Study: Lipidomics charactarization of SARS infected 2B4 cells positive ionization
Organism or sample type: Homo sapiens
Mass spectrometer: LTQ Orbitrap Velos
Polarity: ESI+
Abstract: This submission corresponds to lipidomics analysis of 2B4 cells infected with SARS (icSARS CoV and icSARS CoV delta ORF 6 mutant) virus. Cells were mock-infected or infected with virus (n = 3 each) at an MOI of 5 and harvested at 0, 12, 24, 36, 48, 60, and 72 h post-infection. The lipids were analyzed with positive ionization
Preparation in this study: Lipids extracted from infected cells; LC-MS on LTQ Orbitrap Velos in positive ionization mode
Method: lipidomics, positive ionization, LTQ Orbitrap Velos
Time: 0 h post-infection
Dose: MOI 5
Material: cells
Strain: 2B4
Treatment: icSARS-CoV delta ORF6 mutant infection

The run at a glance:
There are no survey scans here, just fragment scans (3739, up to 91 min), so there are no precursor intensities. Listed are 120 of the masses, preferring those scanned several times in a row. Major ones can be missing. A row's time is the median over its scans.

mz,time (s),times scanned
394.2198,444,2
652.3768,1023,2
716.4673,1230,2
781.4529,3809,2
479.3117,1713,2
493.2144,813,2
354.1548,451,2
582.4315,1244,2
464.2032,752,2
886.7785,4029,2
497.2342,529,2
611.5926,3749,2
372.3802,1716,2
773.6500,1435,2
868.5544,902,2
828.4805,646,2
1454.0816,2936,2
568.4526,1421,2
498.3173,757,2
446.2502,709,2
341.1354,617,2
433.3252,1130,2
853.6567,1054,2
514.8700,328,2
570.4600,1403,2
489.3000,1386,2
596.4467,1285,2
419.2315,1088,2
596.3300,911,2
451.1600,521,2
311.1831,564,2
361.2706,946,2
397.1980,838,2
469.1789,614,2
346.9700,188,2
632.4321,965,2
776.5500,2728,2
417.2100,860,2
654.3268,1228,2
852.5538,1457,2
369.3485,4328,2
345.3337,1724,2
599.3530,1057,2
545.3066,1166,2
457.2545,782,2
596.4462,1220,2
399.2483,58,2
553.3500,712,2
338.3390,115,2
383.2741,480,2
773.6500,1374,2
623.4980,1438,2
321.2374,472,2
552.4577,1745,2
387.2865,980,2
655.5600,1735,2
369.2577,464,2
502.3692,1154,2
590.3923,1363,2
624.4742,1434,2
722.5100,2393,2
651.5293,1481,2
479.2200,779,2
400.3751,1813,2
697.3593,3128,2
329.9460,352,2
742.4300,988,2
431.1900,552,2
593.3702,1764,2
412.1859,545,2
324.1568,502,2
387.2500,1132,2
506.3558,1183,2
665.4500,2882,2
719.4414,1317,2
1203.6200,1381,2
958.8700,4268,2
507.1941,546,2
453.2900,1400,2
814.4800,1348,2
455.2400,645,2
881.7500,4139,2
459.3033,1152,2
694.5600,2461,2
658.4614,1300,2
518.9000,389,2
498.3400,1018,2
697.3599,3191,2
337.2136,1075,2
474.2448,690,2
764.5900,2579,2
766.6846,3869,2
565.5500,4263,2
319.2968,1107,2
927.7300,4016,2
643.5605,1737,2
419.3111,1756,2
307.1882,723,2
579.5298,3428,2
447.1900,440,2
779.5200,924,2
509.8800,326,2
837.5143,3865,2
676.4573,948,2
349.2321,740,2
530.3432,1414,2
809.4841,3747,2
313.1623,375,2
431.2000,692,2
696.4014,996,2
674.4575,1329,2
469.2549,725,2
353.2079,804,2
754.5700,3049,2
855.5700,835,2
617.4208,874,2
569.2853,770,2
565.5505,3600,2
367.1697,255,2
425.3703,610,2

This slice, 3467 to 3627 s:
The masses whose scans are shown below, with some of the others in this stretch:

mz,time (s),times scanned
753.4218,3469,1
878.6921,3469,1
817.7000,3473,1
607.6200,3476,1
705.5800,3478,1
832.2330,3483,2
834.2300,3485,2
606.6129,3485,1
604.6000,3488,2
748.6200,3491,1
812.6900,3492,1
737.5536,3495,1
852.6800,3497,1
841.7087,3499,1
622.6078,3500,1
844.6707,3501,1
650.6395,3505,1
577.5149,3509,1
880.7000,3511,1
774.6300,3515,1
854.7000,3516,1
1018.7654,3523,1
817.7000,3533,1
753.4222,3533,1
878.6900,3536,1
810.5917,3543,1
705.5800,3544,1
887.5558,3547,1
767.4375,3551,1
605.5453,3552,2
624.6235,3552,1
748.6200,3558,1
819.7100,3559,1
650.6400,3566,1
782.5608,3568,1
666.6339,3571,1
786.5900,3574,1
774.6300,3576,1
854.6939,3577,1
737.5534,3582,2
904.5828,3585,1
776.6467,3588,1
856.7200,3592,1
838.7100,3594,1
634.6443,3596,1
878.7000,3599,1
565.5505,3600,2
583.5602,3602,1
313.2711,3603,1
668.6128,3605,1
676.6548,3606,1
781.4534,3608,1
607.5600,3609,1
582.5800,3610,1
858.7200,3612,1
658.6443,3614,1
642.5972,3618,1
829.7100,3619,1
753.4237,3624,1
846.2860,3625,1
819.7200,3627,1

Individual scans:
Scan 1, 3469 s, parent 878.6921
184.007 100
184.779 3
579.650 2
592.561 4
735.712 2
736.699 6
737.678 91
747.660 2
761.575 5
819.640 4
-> Ion formula probably C52H97NO7P+.

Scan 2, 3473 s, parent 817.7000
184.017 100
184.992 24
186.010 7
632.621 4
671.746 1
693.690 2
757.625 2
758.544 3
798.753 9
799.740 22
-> Ion formula probably C47H96N2O6P+. What was isolated is the M+2 isotope of that ion.

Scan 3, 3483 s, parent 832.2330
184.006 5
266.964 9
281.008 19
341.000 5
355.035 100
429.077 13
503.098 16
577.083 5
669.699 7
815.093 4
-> Reads as siloxane background ion. This scan alone may not settle the call.

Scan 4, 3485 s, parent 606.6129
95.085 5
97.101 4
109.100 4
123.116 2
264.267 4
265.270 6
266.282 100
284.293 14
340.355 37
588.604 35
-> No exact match. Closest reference: Cer 40:1;O2 ([M+H]+ 622.6133), shifted by -15.9949 (-O). So [M+H]+ of C40H79NO2. Suggests one oxygen fewer (a deoxy form). The formula is firmer than the structure.

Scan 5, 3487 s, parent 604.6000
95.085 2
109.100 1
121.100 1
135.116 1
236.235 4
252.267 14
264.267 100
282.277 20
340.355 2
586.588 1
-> Fragments are those of a ceramide. Mass fits Cer 18:1;O2/22:0, C40H79NO3, as [M+H-H2O]+.

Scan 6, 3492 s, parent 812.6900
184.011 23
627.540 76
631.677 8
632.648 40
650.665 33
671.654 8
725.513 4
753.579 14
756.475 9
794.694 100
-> Composition C48H94NO8+; not identified further.

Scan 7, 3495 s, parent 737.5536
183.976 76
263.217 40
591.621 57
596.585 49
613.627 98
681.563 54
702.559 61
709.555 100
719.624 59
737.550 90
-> Ion formula probably C42H78N2O6P+. This scan alone may not settle the call.

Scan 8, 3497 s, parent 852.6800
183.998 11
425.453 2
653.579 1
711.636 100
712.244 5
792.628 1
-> Ion formula probably C50H95NO7P+. This scan alone may not settle the call.

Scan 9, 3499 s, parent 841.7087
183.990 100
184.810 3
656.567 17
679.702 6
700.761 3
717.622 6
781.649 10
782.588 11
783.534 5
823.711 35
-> A weak lead: SM 44:2;O2, C49H97N2O6P, [M+H]+. This scan alone may not settle the call.

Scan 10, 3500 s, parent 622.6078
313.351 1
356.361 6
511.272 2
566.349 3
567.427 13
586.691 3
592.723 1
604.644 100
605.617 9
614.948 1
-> Composition C40H80NO3+; not identified further. This scan alone may not settle the call. Some main peaks are unassigned, so the spectrum may be mixed.

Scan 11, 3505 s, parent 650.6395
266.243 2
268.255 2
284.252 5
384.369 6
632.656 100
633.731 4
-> Composition C42H84NO3+; not identified further. This scan alone may not settle the call. Some main peaks are unassigned, so the spectrum may be mixed.

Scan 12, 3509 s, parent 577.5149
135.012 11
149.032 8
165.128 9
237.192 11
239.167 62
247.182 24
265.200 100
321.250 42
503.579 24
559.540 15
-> Composition C37H69O4+; not identified further. This scan alone may not settle the call.

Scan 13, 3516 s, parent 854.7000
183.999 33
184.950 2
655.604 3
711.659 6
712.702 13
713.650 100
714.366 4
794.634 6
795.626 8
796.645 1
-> Ion formula probably C47H98N3NaO6P+. This ion alone may not settle the call.

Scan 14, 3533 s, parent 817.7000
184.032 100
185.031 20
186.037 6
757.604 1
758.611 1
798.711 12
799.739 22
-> Ion formula probably C47H96N2O6P+. What was isolated is the M+2 isotope of that ion.

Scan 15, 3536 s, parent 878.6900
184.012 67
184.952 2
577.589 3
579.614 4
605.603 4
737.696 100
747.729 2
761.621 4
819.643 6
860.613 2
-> Ion formula probably C52H97NO7P+. This scan alone may not settle the call.

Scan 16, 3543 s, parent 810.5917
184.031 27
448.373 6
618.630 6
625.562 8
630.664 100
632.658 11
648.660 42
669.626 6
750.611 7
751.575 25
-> Composition C46H85NO8P+; not identified further. This scan alone may not settle the call. Some main peaks are unassigned, so the spectrum may be mixed.

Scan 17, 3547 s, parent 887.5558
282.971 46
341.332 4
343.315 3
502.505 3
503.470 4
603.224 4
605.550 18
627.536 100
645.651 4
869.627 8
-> Ion formula probably C47H84O13P+. This scan alone may not settle the call.

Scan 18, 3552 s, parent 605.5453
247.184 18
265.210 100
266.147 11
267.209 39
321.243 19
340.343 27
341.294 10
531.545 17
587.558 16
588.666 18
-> Neutral losses: C2H2O3 to 531.545. Composition C39H73O4+; not identified further. This scan alone may not settle the call.

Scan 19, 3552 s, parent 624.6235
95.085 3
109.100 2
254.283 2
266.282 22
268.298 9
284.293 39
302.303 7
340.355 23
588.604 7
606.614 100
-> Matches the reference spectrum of Cer 40:0;O2: C40H81NO3, ion [M+H]+.

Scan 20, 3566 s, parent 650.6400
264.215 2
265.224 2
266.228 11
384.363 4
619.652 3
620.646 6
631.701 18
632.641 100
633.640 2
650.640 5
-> Composition C42H84NO3+; not identified further. This scan alone may not settle the call. Some main peaks are unassigned, so the spectrum may be mixed.

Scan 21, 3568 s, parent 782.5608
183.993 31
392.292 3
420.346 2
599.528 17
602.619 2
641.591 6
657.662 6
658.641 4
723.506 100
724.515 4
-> Ion formula probably C42H82NNaO8P+. Some main peaks are unassigned, so the spectrum may be mixed.

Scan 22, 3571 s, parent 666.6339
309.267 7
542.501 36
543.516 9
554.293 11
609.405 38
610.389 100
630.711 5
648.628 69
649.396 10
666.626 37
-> Ion formula probably C42H84NO4+. Some main peaks are unassigned, so the spectrum may be mixed.

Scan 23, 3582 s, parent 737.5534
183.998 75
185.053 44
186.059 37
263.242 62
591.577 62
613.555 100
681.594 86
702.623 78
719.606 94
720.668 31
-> Ion formula probably C42H78N2O6P+. This scan alone may not settle the call.

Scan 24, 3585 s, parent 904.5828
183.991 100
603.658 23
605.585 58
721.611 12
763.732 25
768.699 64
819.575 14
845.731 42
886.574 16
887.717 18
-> Neutral losses: H2O to 886.574. Ion formula probably C47H87NO13P+.

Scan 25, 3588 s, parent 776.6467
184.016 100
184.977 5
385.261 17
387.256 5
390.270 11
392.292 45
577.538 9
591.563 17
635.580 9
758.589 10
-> Ion formula probably C44H91NO7P+. This scan alone may not settle the call.

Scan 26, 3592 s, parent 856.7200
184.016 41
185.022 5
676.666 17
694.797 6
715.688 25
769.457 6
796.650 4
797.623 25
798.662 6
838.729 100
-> Ion formula probably C50H98NO9+. This scan alone may not settle the call. Some main peaks are unassigned, so the spectrum may be mixed.

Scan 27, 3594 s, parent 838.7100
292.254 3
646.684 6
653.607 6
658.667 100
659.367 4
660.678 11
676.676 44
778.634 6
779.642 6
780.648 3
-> Ion formula probably C50H96NO8+. This scan alone may not settle the call.

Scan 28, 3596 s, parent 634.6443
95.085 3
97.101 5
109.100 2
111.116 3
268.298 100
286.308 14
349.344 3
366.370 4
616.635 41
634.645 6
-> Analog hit: Cer 42:1;O2 | [M+H]+ | delta -15.9949 | -O. Formula C42H83NO2, [M+H]+. Likely change: one oxygen fewer (a deoxy form). The link is tentative.

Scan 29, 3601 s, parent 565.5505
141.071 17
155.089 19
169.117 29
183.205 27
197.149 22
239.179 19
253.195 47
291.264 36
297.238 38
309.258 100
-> Ion formula probably C37H73O3+. This ion alone may not settle the call.

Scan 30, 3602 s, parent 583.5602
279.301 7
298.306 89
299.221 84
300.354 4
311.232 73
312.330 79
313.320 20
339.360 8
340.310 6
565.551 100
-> Neutral losses: H2O to 565.551. Ion formula probably C37H75O4+.

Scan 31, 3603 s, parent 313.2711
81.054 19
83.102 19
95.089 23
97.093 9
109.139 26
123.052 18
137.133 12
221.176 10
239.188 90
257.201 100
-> Ion formula probably C19H37O3+. This scan alone may not settle the call. Some main peaks are unassigned, so the spectrum may be mixed.

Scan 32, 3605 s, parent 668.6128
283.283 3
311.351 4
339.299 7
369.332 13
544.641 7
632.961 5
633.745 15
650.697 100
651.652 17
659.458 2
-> Ion formula probably C41H82NO5+. Some main peaks are unassigned, so the spectrum may be mixed.

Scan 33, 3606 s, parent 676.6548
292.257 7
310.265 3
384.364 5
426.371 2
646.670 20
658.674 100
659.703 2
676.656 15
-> Ion formula probably C44H86NO3+. Some main peaks are unassigned, so the spectrum may be mixed.

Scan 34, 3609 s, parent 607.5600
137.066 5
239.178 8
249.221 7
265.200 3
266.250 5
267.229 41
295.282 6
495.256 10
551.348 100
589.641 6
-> Ion formula probably C39H75O4+. This scan alone may not settle the call.

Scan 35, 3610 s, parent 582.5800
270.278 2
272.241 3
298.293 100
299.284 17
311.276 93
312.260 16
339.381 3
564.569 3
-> Ion formula probably C37H76NO3+. This scan alone may not settle the call.

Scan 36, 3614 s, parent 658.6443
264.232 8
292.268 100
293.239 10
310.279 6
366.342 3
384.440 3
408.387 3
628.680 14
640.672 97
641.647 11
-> Composition C44H84NO2+; not identified further. This scan alone may not settle the call. Some main peaks are unassigned, so the spectrum may be mixed.

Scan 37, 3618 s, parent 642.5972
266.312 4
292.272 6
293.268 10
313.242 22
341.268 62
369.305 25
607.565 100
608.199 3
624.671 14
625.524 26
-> Ion formula probably C39H80NO5+.

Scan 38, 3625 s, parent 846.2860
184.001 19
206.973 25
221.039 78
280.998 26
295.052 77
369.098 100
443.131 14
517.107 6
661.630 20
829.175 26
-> Reads as siloxane background ion. This scan alone may not settle the call.

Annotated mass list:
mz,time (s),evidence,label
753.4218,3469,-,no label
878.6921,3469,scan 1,tentatively C52H97NO7P+
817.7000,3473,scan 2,perhaps an isotope peak of C47H96N2O6P+
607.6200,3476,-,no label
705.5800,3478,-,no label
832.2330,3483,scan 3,probably a siloxane background ion
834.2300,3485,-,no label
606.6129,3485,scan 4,probably C40H79NO2 [M+H]+
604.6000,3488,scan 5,"Cer 18:1;O2/22:0, C40H79NO3 [M+H-H2O]+"
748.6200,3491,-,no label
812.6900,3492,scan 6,probably C48H94NO8+
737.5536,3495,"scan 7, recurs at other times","tentatively C42H78N2O6P+ (perhaps background, or a peak's tail)"
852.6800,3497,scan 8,tentatively C50H95NO7P+
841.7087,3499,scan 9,"tentatively SM 44:2;O2, C49H97N2O6P [M+H]+"
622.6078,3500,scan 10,probably C40H80NO3+ (the spectrum may be mixed)
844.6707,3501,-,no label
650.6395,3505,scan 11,probably C42H84NO3+ (the spectrum may be mixed)
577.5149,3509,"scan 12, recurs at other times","probably C37H69O4+ (perhaps background, or a peak's tail)"
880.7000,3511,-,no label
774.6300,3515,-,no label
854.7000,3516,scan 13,tentatively C47H98N3NaO6P+
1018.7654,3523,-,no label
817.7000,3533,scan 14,perhaps an isotope peak of C47H96N2O6P+
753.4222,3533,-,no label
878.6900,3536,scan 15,tentatively C52H97NO7P+
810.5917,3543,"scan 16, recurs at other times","probably C46H85NO8P+ (the spectrum may be mixed) (perhaps background, or a peak's tail)"
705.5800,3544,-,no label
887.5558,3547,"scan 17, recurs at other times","tentatively C47H84O13P+ (perhaps background, or a peak's tail)"
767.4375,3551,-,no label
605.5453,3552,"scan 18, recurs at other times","probably C39H73O4+ (perhaps background, or a peak's tail)"
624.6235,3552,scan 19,"putatively Cer 40:0;O2, C40H81NO3 [M+H]+"
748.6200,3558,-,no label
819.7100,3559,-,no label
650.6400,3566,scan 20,probably C42H84NO3+ (the spectrum may be mixed)
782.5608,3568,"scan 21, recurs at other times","tentatively C42H82NNaO8P+ (the spectrum may be mixed) (perhaps background, or a peak's tail)"
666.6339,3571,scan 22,tentatively C42H84NO4+ (the spectrum may be mixed)
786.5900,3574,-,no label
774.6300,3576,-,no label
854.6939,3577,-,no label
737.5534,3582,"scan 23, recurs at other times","tentatively C42H78N2O6P+ (perhaps background, or a peak's tail)"
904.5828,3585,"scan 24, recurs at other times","tentatively C47H87NO13P+ (perhaps background, or a peak's tail)"
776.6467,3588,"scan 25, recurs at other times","tentatively C44H91NO7P+ (perhaps background, or a peak's tail)"
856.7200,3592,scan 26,tentatively C50H98NO9+ (the spectrum may be mixed)
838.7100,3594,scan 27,tentatively C50H96NO8+
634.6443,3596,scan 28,probably C42H83NO2 [M+H]+
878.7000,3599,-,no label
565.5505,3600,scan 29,tentatively C37H73O3+
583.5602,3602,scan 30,tentatively C37H75O4+
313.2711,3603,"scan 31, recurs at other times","tentatively C19H37O3+ (the spectrum may be mixed) (perhaps background, or a peak's tail)"
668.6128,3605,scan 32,tentatively C41H82NO5+ (the spectrum may be mixed)
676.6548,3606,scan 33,tentatively C44H86NO3+ (the spectrum may be mixed)
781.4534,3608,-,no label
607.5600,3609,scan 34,tentatively C39H75O4+
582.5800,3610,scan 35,tentatively C37H76NO3+
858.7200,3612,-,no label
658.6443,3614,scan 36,probably C44H84NO2+ (the spectrum may be mixed)
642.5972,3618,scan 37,tentatively C39H80NO5+
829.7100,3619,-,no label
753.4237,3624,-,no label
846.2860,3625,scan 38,probably a siloxane background ion
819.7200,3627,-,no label